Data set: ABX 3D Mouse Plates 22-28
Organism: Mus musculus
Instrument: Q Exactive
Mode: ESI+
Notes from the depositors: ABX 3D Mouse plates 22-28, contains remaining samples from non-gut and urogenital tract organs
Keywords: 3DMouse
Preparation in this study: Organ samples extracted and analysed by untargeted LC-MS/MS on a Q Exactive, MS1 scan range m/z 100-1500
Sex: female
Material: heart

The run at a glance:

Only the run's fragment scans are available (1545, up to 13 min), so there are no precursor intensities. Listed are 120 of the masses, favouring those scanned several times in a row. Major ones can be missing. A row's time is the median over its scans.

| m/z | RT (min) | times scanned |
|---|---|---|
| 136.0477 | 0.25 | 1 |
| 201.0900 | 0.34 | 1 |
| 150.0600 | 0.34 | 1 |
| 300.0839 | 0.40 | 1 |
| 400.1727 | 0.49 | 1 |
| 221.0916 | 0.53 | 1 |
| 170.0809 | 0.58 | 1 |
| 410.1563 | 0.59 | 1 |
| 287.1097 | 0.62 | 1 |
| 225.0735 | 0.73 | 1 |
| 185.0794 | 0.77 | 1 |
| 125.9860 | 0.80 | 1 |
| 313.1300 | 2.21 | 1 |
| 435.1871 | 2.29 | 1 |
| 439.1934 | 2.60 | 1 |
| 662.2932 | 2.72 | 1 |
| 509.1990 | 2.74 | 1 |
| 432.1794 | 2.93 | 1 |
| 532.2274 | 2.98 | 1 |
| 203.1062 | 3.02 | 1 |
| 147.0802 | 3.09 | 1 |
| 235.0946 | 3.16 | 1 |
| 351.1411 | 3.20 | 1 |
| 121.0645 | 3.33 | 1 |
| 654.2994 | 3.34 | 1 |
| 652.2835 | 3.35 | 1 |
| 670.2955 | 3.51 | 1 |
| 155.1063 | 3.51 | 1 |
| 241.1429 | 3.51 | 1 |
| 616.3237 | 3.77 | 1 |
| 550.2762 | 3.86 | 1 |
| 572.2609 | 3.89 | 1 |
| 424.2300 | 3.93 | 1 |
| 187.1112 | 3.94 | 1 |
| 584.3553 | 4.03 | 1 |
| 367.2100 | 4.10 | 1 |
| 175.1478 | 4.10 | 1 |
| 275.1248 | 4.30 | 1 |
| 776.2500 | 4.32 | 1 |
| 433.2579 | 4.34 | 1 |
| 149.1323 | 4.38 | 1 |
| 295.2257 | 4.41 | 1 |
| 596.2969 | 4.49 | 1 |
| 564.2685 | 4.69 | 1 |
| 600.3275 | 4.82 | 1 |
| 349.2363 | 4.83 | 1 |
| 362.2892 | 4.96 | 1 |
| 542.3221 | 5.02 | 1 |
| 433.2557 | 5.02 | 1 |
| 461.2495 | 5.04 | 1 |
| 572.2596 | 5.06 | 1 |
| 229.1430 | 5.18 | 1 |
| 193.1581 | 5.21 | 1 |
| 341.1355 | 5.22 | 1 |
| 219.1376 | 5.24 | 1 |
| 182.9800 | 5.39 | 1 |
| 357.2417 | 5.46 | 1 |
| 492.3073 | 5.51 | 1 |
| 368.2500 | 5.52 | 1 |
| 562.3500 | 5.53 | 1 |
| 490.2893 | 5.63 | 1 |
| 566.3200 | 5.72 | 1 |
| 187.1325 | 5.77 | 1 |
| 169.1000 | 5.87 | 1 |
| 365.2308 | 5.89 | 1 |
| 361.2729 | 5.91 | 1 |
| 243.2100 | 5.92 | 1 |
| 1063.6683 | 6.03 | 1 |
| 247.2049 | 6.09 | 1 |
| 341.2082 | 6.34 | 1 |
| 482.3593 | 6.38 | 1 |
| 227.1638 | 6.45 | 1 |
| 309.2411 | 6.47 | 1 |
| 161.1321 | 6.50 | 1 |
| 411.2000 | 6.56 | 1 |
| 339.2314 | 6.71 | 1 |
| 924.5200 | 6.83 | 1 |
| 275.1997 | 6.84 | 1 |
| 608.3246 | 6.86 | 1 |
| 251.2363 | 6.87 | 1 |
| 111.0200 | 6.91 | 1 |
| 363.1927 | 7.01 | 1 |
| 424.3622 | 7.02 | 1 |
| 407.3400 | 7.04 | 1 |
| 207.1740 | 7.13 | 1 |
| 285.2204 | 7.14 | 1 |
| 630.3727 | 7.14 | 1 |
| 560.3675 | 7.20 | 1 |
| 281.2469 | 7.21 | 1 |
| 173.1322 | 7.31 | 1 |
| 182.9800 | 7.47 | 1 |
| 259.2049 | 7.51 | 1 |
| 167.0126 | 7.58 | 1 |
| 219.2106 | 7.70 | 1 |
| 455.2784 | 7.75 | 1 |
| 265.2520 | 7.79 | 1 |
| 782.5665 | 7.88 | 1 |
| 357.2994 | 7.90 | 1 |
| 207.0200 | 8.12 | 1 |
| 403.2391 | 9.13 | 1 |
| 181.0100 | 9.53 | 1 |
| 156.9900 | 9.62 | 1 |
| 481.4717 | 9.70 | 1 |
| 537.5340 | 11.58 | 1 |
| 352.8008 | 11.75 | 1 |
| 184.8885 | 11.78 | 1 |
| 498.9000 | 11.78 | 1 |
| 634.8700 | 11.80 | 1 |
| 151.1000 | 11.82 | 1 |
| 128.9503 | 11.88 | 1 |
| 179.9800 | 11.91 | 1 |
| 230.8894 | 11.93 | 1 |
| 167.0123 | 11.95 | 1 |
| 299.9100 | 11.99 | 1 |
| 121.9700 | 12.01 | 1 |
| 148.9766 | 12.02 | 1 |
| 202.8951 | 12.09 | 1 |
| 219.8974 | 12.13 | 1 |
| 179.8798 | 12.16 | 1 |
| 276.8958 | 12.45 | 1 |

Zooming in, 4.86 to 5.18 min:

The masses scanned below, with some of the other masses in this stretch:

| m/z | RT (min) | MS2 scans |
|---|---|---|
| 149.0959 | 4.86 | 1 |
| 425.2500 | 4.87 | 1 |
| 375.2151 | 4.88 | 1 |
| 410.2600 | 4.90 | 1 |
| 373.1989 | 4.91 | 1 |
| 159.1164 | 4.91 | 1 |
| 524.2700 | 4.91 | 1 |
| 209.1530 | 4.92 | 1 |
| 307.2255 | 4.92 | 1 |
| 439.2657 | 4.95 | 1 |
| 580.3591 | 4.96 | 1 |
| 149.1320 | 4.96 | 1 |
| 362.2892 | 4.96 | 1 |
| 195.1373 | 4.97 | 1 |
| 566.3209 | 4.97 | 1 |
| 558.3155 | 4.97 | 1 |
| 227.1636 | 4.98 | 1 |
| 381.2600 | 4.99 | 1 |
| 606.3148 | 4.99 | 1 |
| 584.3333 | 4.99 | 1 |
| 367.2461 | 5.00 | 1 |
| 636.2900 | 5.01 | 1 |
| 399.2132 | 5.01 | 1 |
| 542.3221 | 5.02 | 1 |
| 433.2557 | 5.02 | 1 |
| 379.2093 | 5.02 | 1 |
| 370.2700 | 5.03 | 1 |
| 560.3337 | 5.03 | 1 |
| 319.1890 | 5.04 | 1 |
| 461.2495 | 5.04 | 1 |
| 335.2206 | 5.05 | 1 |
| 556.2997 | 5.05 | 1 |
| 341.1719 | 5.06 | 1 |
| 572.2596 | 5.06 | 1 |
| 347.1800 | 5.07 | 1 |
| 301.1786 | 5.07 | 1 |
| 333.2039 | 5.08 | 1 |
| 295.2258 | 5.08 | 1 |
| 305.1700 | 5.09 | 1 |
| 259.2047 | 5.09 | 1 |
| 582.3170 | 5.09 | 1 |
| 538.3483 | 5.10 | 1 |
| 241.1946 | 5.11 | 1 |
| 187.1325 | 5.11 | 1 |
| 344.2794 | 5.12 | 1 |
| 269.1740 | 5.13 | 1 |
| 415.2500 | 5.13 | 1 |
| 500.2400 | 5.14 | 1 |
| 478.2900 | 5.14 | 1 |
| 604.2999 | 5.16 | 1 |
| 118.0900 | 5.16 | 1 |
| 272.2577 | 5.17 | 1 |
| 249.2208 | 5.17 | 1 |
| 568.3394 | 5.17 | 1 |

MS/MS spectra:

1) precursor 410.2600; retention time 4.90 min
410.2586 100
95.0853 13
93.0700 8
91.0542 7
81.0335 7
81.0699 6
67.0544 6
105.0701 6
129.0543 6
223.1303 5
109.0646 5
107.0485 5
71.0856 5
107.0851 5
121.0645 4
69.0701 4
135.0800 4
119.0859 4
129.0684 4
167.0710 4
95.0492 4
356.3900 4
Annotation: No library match. No confident formula. Low-mass fragments fit 135.0800 C9H11O+, 129.0543 C6H9O3+, 121.0645 C8H9O+, 119.0859 C9H11+, 109.0646 C7H9O+, 107.0851 C8H11+, 105.0701 C8H9+, 95.0853 C7H11+, 95.0492 C6H7O+, 93.0700 C7H9+, 91.0542 C7H7+, 81.0699 C6H9+, 81.0335 C5H5O+, 71.0856 C5H11+, 69.0701 C5H9+, 67.0544 C5H7+. Often a marker: 91.0542 (benzyl or tropylium); isomers are possible.

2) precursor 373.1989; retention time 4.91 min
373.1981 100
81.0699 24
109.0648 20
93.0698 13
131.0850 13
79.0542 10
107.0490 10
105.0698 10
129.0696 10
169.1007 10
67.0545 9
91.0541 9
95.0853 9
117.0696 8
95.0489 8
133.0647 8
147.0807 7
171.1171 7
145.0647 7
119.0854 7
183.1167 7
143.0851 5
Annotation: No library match. Ranked ion formulas (unconfirmed): C22H29O5+, score 0.86. Under C22H29O5+: fragments: 183.1167 C14H15+, 171.1171 C13H15+, 169.1007 C13H13+, 147.0807 C10H11O+, 145.0647 C10H9O+, 143.0851 C11H11+, 133.0647 C9H9O+, 131.0850 C10H11+, 129.0696 C10H9+, 119.0854 C9H11+, 117.0696 C9H9+, 109.0648 C7H9O+, 107.0490 C7H7O+, 105.0698 C8H9+, 95.0853 C7H11+, 95.0489 C6H7O+, 93.0698 C7H9+, 91.0541 C7H7+, 81.0699 C6H9+, 79.0542 C6H7+, 67.0545 C5H7+.

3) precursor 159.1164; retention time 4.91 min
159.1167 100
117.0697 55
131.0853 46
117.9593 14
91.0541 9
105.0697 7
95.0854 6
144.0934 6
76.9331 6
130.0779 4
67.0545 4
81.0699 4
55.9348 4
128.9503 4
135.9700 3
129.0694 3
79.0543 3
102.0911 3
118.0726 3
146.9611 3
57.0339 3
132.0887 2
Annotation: Composition C12H15+; not identified further.
Peak formulas, by exact mass: m/z 159.1167 precursor; m/z 144.0934 C11H12+•; m/z 131.0853 C10H11+ loss of C2H4; m/z 129.0694 C10H9+ loss of C2H6; m/z 117.0697 C9H9+ loss of C3H6; m/z 105.0697 C8H9+ loss of C4H6; m/z 95.0854 C7H11+ loss of C5H4; m/z 91.0541 C7H7+ loss of C5H8; m/z 81.0699 C6H9+ loss of C6H6; m/z 79.0543 C6H7+ loss of C6H8; m/z 67.0545 C5H7+ loss of C7H8

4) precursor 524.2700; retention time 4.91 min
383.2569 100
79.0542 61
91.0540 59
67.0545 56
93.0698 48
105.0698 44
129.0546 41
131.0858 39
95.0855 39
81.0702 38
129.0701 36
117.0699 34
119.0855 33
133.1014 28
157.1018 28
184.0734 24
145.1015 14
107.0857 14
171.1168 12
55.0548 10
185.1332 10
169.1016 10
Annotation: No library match. No confident formula. Low-mass fragments fit 171.1168 C13H15+, 169.1016 C13H13+, 145.1015 C11H13+, 133.1014 C10H13+, 131.0858 C10H11+, 129.0701 C10H9+, 129.0546 C6H9O3+, 119.0855 C9H11+, 117.0699 C9H9+, 107.0857 C8H11+, 105.0698 C8H9+, 95.0855 C7H11+, 93.0698 C7H9+, 91.0540 C7H7+, 81.0702 C6H9+, 79.0542 C6H7+, 67.0545 C5H7+. Often a marker: 91.0540 (benzyl or tropylium); isomers are possible.

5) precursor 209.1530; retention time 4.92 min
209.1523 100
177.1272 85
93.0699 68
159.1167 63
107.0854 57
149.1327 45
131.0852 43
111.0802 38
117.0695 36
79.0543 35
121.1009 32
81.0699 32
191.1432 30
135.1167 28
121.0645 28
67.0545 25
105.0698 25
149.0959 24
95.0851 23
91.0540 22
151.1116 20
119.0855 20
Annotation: Composition C13H21O2+; not identified further.
Peak formulas, by exact mass: m/z 209.1523 precursor; m/z 191.1432 C13H19O+ loss of H2O; m/z 177.1272 C12H17O+ loss of CH4O; m/z 159.1167 C12H15+; m/z 151.1116 C10H15O+ loss of C3H6O; m/z 149.1327 C11H17+ loss of C2H4O2; m/z 149.0959 C10H13O+ loss of C3H8O; m/z 135.1167 C10H15+ loss of C3H6O2; m/z 131.0852 C10H11+; m/z 121.1009 C9H13+ loss of C4H8O2; m/z 121.0645 C8H9O+ loss of C5H12O; m/z 119.0855 C9H11+ loss of C4H10O2; m/z 111.0802 C7H11O+ loss of C6H10O; m/z 107.0854 C8H11+; m/z 105.0698 C8H9+; m/z 95.0851 C7H11+; m/z 93.0699 C7H9+; m/z 91.0540 C7H7+; m/z 81.0699 C6H9+; m/z 79.0543 C6H7+; m/z 67.0545 C5H7+

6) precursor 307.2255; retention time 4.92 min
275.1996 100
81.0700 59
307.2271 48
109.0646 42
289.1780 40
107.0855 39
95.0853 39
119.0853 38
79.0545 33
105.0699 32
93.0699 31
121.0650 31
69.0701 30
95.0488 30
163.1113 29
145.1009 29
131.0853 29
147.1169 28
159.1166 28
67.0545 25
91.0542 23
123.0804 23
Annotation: Composition C19H31O3+; not identified further.
Ranked candidates for C19H30O3 [M+H]+: 10% CCC=CCC1C(=O)C=CC1CCCCCCCC(=O)OC; 90% none of these
Peak formulas, by exact mass: m/z 307.2271 precursor; m/z 275.1996 C18H27O2+ loss of CH4O; m/z 163.1113 C11H15O+; m/z 159.1166 C12H15+; m/z 147.1169 C11H15+; m/z 145.1009 C11H13+; m/z 131.0853 C10H11+; m/z 123.0804 C8H11O+; m/z 121.0650 C8H9O+; m/z 119.0853 C9H11+; m/z 109.0646 C7H9O+; m/z 107.0855 C8H11+; m/z 105.0699 C8H9+; m/z 95.0853 C7H11+; m/z 95.0488 C6H7O+; m/z 93.0699 C7H9+; m/z 91.0542 C7H7+; m/z 81.0700 C6H9+; m/z 79.0545 C6H7+; m/z 69.0701 C5H9+; m/z 67.0545 C5H7+

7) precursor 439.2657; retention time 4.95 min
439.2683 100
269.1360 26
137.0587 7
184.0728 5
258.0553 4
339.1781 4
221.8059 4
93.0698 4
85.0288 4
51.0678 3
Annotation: Ion C22H40NaO7+, likely [M+Na]+ of C22H40O7; structure open.
Ranked candidates for C22H40O7 [M+Na]+: 29% Agaric Acid, CCCCCCCCCCCCCCCCC(C(=O)O)C(O)(CC(=O)O)C(=O)O; 71% none of these
Peak formulas, by exact mass: m/z 439.2683 precursor; m/z 339.1781 C16H28NaO6+; m/z 269.1360 C12H22NaO5+; m/z 137.0587 C8H9O2+; m/z 93.0698 C7H9+; m/z 85.0288 C4H5O2+

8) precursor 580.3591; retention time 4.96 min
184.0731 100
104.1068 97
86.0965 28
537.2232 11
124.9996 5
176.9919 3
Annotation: Ion C28H55NO9P+, likely [M+H]+ of C28H54NO9P; structure open.
Peak formulas, by exact mass: m/z 184.0731 C5H15NO4P+; m/z 124.9996 C2H6O4P+; m/z 104.1068 C5H14NO+; m/z 86.0965 C5H12N+

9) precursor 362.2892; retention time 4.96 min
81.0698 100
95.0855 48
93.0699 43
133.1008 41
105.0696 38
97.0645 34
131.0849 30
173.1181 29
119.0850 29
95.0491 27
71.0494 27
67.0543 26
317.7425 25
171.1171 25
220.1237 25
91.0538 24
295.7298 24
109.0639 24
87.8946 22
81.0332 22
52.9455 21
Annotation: Best ion formula, uncertain: C19H40NO5+.
Peak formulas, by exact mass: m/z 171.1171 C13H15+; m/z 133.1008 C10H13+; m/z 131.0849 C10H11+; m/z 119.0850 C9H11+; m/z 109.0639 C7H9O+; m/z 105.0696 C8H9+; m/z 97.0645 C6H9O+; m/z 95.0855 C7H11+; m/z 95.0491 C6H7O+; m/z 93.0699 C7H9+; m/z 91.0538 C7H7+; m/z 81.0698 C6H9+; m/z 81.0332 C5H5O+; m/z 71.0494 C4H7O+; m/z 67.0543 C5H7+

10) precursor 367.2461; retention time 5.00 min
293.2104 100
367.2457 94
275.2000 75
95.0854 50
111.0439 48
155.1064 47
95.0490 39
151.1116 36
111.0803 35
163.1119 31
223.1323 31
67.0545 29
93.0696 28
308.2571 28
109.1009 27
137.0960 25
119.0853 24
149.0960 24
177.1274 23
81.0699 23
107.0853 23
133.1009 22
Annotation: Best ion formula, uncertain: C21H35O5+.
Peak formulas, by exact mass: m/z 367.2457 precursor; m/z 293.2104 C18H29O3+ loss of C3H6O2; m/z 275.2000 C18H27O2+ loss of C3H8O3; m/z 223.1323 C13H19O3+; m/z 177.1274 C12H17O+; m/z 163.1119 C11H15O+; m/z 155.1064 C9H15O2+; m/z 151.1116 C10H15O+; m/z 149.0960 C10H13O+; m/z 137.0960 C9H13O+; m/z 133.1009 C10H13+; m/z 119.0853 C9H11+; m/z 111.0803 C7H11O+; m/z 111.0439 C6H7O2+; m/z 109.1009 C8H13+; m/z 107.0853 C8H11+; m/z 95.0854 C7H11+; m/z 95.0490 C6H7O+; m/z 93.0696 C7H9+; m/z 81.0699 C6H9+; m/z 67.0545 C5H7+

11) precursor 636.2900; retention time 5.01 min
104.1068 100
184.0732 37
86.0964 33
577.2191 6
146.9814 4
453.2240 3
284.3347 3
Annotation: Best ion formula, uncertain: C30H48NNaO10P+. Likely class: Glycerophospholipids. Another ion of the same compound would help confirm this.
Peak formulas, by exact mass: m/z 146.9814 C2H5NaO4P+; m/z 104.1068 C5H14NO+; m/z 86.0964 C5H12N+

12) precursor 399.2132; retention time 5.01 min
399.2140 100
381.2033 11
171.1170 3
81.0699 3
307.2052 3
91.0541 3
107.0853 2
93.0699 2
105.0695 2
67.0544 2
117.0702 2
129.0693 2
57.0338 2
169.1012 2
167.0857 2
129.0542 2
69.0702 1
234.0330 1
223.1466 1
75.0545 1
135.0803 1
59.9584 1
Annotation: Best ion formula, uncertain: C22H32NaO5+.
Ranked candidates for C22H32O5 [M+Na]+: 8% 13-epi-13-D4t-NeuroP, CCC1C(=O)CC(O)C1C=CC(O)CC=CCC=CCC=CCCC(=O)O; 6% 17-hydroxy-E4-neuroprostane, CCC=CCC(O)C=CC1C(O)CC(=O)C1CC=CCC=CCCC(=O)O; 5% 14-hydroxy-E4-neuroprostane, CCC=CCC=CCC(O)C=CC1C(O)CC(=O)C1CC=CCCC(=O)O; 81% none of these
Peak formulas, by exact mass: m/z 399.2140 precursor; m/z 381.2033 C22H30NaO4+ loss of H2O; m/z 307.2052 C22H27O+; m/z 171.1170 C13H15+; m/z 169.1012 C13H13+; m/z 167.0857 C13H11+; m/z 135.0803 C9H11O+; m/z 129.0693 C10H9+; m/z 129.0542 C6H9O3+; m/z 117.0702 C9H9+; m/z 107.0853 C8H11+; m/z 105.0695 C8H9+; m/z 93.0699 C7H9+; m/z 91.0541 C7H7+; m/z 81.0699 C6H9+; m/z 69.0702 C5H9+; m/z 67.0544 C5H7+; m/z 57.0338 C3H5O+

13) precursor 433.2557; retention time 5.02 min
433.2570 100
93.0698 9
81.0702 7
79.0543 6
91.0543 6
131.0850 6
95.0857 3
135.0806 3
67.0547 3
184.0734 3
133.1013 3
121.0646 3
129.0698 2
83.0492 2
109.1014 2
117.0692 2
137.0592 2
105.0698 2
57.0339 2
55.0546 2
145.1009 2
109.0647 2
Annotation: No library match. No confident formula. Low-mass fragments fit 145.1009 C11H13+, 135.0806 C9H11O+, 133.1013 C10H13+, 131.0850 C10H11+, 129.0698 C10H9+, 121.0646 C8H9O+, 117.0692 C9H9+, 109.1014 C8H13+, 109.0647 C7H9O+, 105.0698 C8H9+, 95.0857 C7H11+, 93.0698 C7H9+, 91.0543 C7H7+, 83.0492 C5H7O+, 81.0702 C6H9+, 79.0543 C6H7+, 67.0547 C5H7+, 57.0339 C3H5O+, 55.0546 C4H7+. Often a marker: 91.0543 (benzyl or tropylium); isomers are possible.

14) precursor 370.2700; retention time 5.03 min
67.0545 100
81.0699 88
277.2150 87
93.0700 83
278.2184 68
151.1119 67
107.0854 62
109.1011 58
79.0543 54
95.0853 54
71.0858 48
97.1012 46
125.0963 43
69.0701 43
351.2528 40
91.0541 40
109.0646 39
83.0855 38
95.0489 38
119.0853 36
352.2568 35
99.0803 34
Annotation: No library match. Ranked ion formulas (unconfirmed): C19H36N3O4+, score 0.15. Low-mass fragments fit 151.1119 C10H15O+, 125.0963 C8H13O+, 119.0853 C9H11+, 109.1011 C8H13+, 109.0646 C7H9O+, 107.0854 C8H11+, 99.0803 C6H11O+, 97.1012 C7H13+, 95.0853 C7H11+, 95.0489 C6H7O+, 93.0700 C7H9+, 91.0541 C7H7+, 83.0855 C6H11+, 81.0699 C6H9+, 79.0543 C6H7+, 71.0858 C5H11+, 69.0701 C5H9+, 67.0545 C5H7+. Often a marker: 91.0541 (benzyl or tropylium); isomers are possible.

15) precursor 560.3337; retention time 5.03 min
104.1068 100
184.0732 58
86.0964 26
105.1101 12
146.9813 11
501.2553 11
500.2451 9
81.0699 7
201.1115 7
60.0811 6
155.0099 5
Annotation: Best ion formula, uncertain: C28H51NO8P+. Another ion of the same compound would help confirm this.
Peak formulas, by exact mass: m/z 201.1115 C10H17O4+; m/z 184.0732 C5H15NO4P+; m/z 155.0099 C3H8O5P+; m/z 104.1068 C5H14NO+; m/z 86.0964 C5H12N+; m/z 81.0699 C6H9+; m/z 60.0811 C3H10N+

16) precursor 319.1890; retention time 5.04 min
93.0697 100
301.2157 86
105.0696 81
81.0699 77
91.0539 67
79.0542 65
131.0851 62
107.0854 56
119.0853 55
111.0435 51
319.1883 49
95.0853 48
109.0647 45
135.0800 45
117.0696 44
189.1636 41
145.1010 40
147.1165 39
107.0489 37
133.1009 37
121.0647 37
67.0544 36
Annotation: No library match. No confident formula. Low-mass fragments fit 147.1165 C11H15+, 145.1010 C11H13+, 135.0800 C9H11O+, 133.1009 C10H13+, 131.0851 C10H11+, 121.0647 C8H9O+, 119.0853 C9H11+, 117.0696 C9H9+, 111.0435 C6H7O2+, 109.0647 C7H9O+, 107.0854 C8H11+, 107.0489 C7H7O+, 105.0696 C8H9+, 95.0853 C7H11+, 93.0697 C7H9+, 91.0539 C7H7+, 81.0699 C6H9+, 79.0542 C6H7+, 67.0544 C5H7+. Often a marker: 91.0539 (benzyl or tropylium); isomers are possible.

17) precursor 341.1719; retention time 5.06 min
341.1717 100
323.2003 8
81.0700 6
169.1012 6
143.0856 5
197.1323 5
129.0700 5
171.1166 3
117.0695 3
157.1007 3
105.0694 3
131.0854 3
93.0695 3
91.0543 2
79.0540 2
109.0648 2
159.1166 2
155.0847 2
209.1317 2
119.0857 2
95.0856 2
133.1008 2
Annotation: Best ion formula, uncertain: C19H26NaO4+.
Peak formulas, by exact mass: m/z 341.1717 precursor; m/z 209.1317 C16H17+; m/z 197.1323 C15H17+; m/z 171.1166 C13H15+; m/z 169.1012 C13H13+; m/z 159.1166 C12H15+; m/z 157.1007 C12H13+; m/z 155.0847 C12H11+; m/z 143.0856 C11H11+; m/z 133.1008 C10H13+; m/z 131.0854 C10H11+; m/z 129.0700 C10H9+; m/z 119.0857 C9H11+; m/z 117.0695 C9H9+; m/z 109.0648 C7H9O+; m/z 105.0694 C8H9+; m/z 95.0856 C7H11+; m/z 93.0695 C7H9+; m/z 91.0543 C7H7+; m/z 81.0700 C6H9+; m/z 79.0540 C6H7+

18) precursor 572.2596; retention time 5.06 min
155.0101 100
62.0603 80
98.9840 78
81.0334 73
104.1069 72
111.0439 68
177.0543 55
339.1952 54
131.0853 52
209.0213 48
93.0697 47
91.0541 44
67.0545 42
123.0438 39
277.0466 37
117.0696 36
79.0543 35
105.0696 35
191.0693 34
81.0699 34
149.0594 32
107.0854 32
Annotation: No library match. Ranked ion formulas (unconfirmed): C27H43NO10P+, score 0.26. Low-mass fragments fit 131.0853 C10H11+, 123.0438 C7H7O2+, 117.0696 C9H9+, 111.0439 C6H7O2+, 107.0854 C8H11+, 105.0696 C8H9+, 104.1069 C5H14NO+, 93.0697 C7H9+, 91.0541 C7H7+, 81.0699 C6H9+, 81.0334 C5H5O+, 79.0543 C6H7+, 67.0545 C5H7+, 62.0603 C2H8NO+. Often a marker: 104.1069 (choline), 91.0541 (benzyl or tropylium); isomers are possible.

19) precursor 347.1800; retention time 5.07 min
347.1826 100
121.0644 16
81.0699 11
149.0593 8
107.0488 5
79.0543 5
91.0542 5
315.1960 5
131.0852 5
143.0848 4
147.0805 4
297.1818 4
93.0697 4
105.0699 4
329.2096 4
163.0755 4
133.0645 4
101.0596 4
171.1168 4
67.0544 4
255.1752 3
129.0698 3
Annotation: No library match. No confident formula. Low-mass fragments fit 171.1168 C13H15+, 143.0848 C11H11+, 131.0852 C10H11+, 129.0698 C10H9+, 121.0644 C8H9O+, 107.0488 C7H7O+, 105.0699 C8H9+, 101.0596 C5H9O2+, 93.0697 C7H9+, 91.0542 C7H7+, 81.0699 C6H9+, 79.0543 C6H7+, 67.0544 C5H7+. Often a marker: 91.0542 (benzyl or tropylium); isomers are possible.

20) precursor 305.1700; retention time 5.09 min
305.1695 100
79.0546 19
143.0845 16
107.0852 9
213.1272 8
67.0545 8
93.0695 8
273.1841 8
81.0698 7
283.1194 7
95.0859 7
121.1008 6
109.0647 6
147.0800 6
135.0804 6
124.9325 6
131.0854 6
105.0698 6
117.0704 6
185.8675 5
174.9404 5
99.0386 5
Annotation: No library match. No confident formula. Low-mass fragments fit 135.0804 C9H11O+, 131.0854 C10H11+, 121.1008 C9H13+, 109.0647 C7H9O+, 107.0852 C8H11+, 105.0698 C8H9+, 95.0859 C7H11+, 93.0695 C7H9+, 81.0698 C6H9+, 79.0546 C6H7+, 67.0545 C5H7+.

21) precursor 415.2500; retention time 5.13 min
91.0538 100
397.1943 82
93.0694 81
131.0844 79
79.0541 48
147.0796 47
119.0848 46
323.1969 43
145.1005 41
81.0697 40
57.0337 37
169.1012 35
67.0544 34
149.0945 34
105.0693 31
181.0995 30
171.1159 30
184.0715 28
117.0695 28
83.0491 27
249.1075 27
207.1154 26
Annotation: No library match. No confident formula. Low-mass fragments fit 171.1159 C13H15+, 169.1012 C13H13+, 145.1005 C11H13+, 119.0848 C9H11+, 117.0695 C9H9+, 105.0693 C8H9+, 93.0694 C7H9+, 91.0538 C7H7+, 83.0491 C5H7O+, 81.0697 C6H9+, 79.0541 C6H7+, 67.0544 C5H7+, 57.0337 C3H5O+. Often a marker: 91.0538 (benzyl or tropylium); isomers are possible.

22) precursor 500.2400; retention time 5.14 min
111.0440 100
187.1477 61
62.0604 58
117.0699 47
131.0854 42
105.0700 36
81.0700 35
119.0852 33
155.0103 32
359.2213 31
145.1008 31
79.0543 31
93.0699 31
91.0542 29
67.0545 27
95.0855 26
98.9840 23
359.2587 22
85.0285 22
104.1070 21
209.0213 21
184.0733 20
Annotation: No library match. Ranked ion formulas (unconfirmed): C24H39NO8P+, score 0.44. Precursor loses C2H8NO4P to 359.2213. Low-mass fragments fit 145.1008 C11H13+, 131.0854 C10H11+, 119.0852 C9H11+, 117.0699 C9H9+, 111.0440 C6H7O2+, 105.0700 C8H9+, 104.1070 C5H14NO+, 95.0855 C7H11+, 93.0699 C7H9+, 91.0542 C7H7+, 85.0285 C4H5O2+, 81.0700 C6H9+, 79.0543 C6H7+, 67.0545 C5H7+, 62.0604 C2H8NO+. Often a marker: 104.1070 (choline), 91.0542 (benzyl or tropylium); isomers are possible.

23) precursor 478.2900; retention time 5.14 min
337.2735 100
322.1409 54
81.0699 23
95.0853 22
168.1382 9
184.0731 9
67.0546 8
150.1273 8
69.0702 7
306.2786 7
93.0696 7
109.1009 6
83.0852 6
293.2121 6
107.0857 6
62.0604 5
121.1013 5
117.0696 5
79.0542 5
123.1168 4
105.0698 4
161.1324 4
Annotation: Best ion formula, uncertain: C23H45NO7P+. Likely class: Glycerophospholipids.
Peak formulas, by exact mass: m/z 337.2735 C21H37O3+; m/z 322.1409 C13H25NO6P+; m/z 306.2786 C20H36NO+; m/z 184.0731 C5H15NO4P+; m/z 168.1382 C10H18NO+; m/z 150.1273 C10H16N+; m/z 123.1168 C9H15+; m/z 121.1013 C9H13+; m/z 117.0696 C9H9+; m/z 109.1009 C8H13+; m/z 107.0857 C8H11+; m/z 105.0698 C8H9+; m/z 95.0853 C7H11+; m/z 93.0696 C7H9+; m/z 83.0852 C6H11+; m/z 81.0699 C6H9+; m/z 79.0542 C6H7+; m/z 69.0702 C5H9+; m/z 67.0546 C5H7+; m/z 62.0604 C2H8NO+

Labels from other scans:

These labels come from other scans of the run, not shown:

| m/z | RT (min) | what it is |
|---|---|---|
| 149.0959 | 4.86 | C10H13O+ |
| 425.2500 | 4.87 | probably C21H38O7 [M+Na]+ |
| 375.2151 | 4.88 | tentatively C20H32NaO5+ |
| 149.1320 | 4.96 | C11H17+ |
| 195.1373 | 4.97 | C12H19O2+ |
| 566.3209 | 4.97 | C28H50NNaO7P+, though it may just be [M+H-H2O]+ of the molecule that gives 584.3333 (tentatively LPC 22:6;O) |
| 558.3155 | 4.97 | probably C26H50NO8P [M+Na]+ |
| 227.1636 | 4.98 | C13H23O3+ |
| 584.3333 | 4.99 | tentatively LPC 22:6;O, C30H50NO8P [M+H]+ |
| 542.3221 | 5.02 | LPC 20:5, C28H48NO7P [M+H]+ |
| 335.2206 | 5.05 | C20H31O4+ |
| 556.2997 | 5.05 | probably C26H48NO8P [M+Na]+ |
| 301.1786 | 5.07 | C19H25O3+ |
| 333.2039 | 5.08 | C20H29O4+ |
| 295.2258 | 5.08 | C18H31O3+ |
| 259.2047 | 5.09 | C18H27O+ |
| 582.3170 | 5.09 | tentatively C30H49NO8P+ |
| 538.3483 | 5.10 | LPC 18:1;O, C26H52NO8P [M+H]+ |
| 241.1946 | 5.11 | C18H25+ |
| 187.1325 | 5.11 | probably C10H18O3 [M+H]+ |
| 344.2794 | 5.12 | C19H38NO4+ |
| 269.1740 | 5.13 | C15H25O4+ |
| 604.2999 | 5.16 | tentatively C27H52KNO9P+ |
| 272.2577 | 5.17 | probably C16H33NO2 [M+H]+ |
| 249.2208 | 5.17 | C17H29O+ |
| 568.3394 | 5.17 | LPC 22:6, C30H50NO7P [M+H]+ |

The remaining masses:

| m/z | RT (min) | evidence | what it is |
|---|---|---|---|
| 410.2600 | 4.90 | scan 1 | unassigned |
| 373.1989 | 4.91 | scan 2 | unassigned |
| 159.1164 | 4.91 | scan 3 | C12H15+ |
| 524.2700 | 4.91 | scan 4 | unassigned |
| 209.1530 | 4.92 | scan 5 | C13H21O2+ |
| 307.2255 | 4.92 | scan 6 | C19H31O3+ |
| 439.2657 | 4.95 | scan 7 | probably C22H40O7 [M+Na]+ |
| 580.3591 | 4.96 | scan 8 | probably C28H54NO9P [M+H]+ |
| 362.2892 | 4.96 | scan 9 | tentatively C19H40NO5+ |
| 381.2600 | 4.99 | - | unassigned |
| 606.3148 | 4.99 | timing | probably [M+Na]+ of the molecule that gives 584.3333 (tentatively LPC 22:6;O) |
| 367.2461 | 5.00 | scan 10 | tentatively C21H35O5+ |
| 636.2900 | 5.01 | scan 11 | tentatively C30H48NNaO10P+ |
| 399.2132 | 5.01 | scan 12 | tentatively C22H32NaO5+ |
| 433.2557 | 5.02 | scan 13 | unassigned |
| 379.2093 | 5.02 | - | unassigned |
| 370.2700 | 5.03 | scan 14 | unassigned |
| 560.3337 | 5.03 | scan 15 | tentatively C28H51NO8P+ |
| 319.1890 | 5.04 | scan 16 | unassigned |
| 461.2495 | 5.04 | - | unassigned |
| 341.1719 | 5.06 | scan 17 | tentatively C19H26NaO4+ |
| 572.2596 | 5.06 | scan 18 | unassigned |
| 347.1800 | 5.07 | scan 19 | unassigned |
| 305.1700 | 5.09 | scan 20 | unassigned |
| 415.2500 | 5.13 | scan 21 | unassigned |
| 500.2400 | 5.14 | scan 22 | unassigned |
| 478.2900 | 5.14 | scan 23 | tentatively C23H45NO7P+ |
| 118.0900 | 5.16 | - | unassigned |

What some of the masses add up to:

- At 4.99 min, 2 masses probably come from one molecule, tentatively LPC 22:6;O (C30H50NO8P): 584.3333 [M+H]+ and 606.3148 [M+Na]+.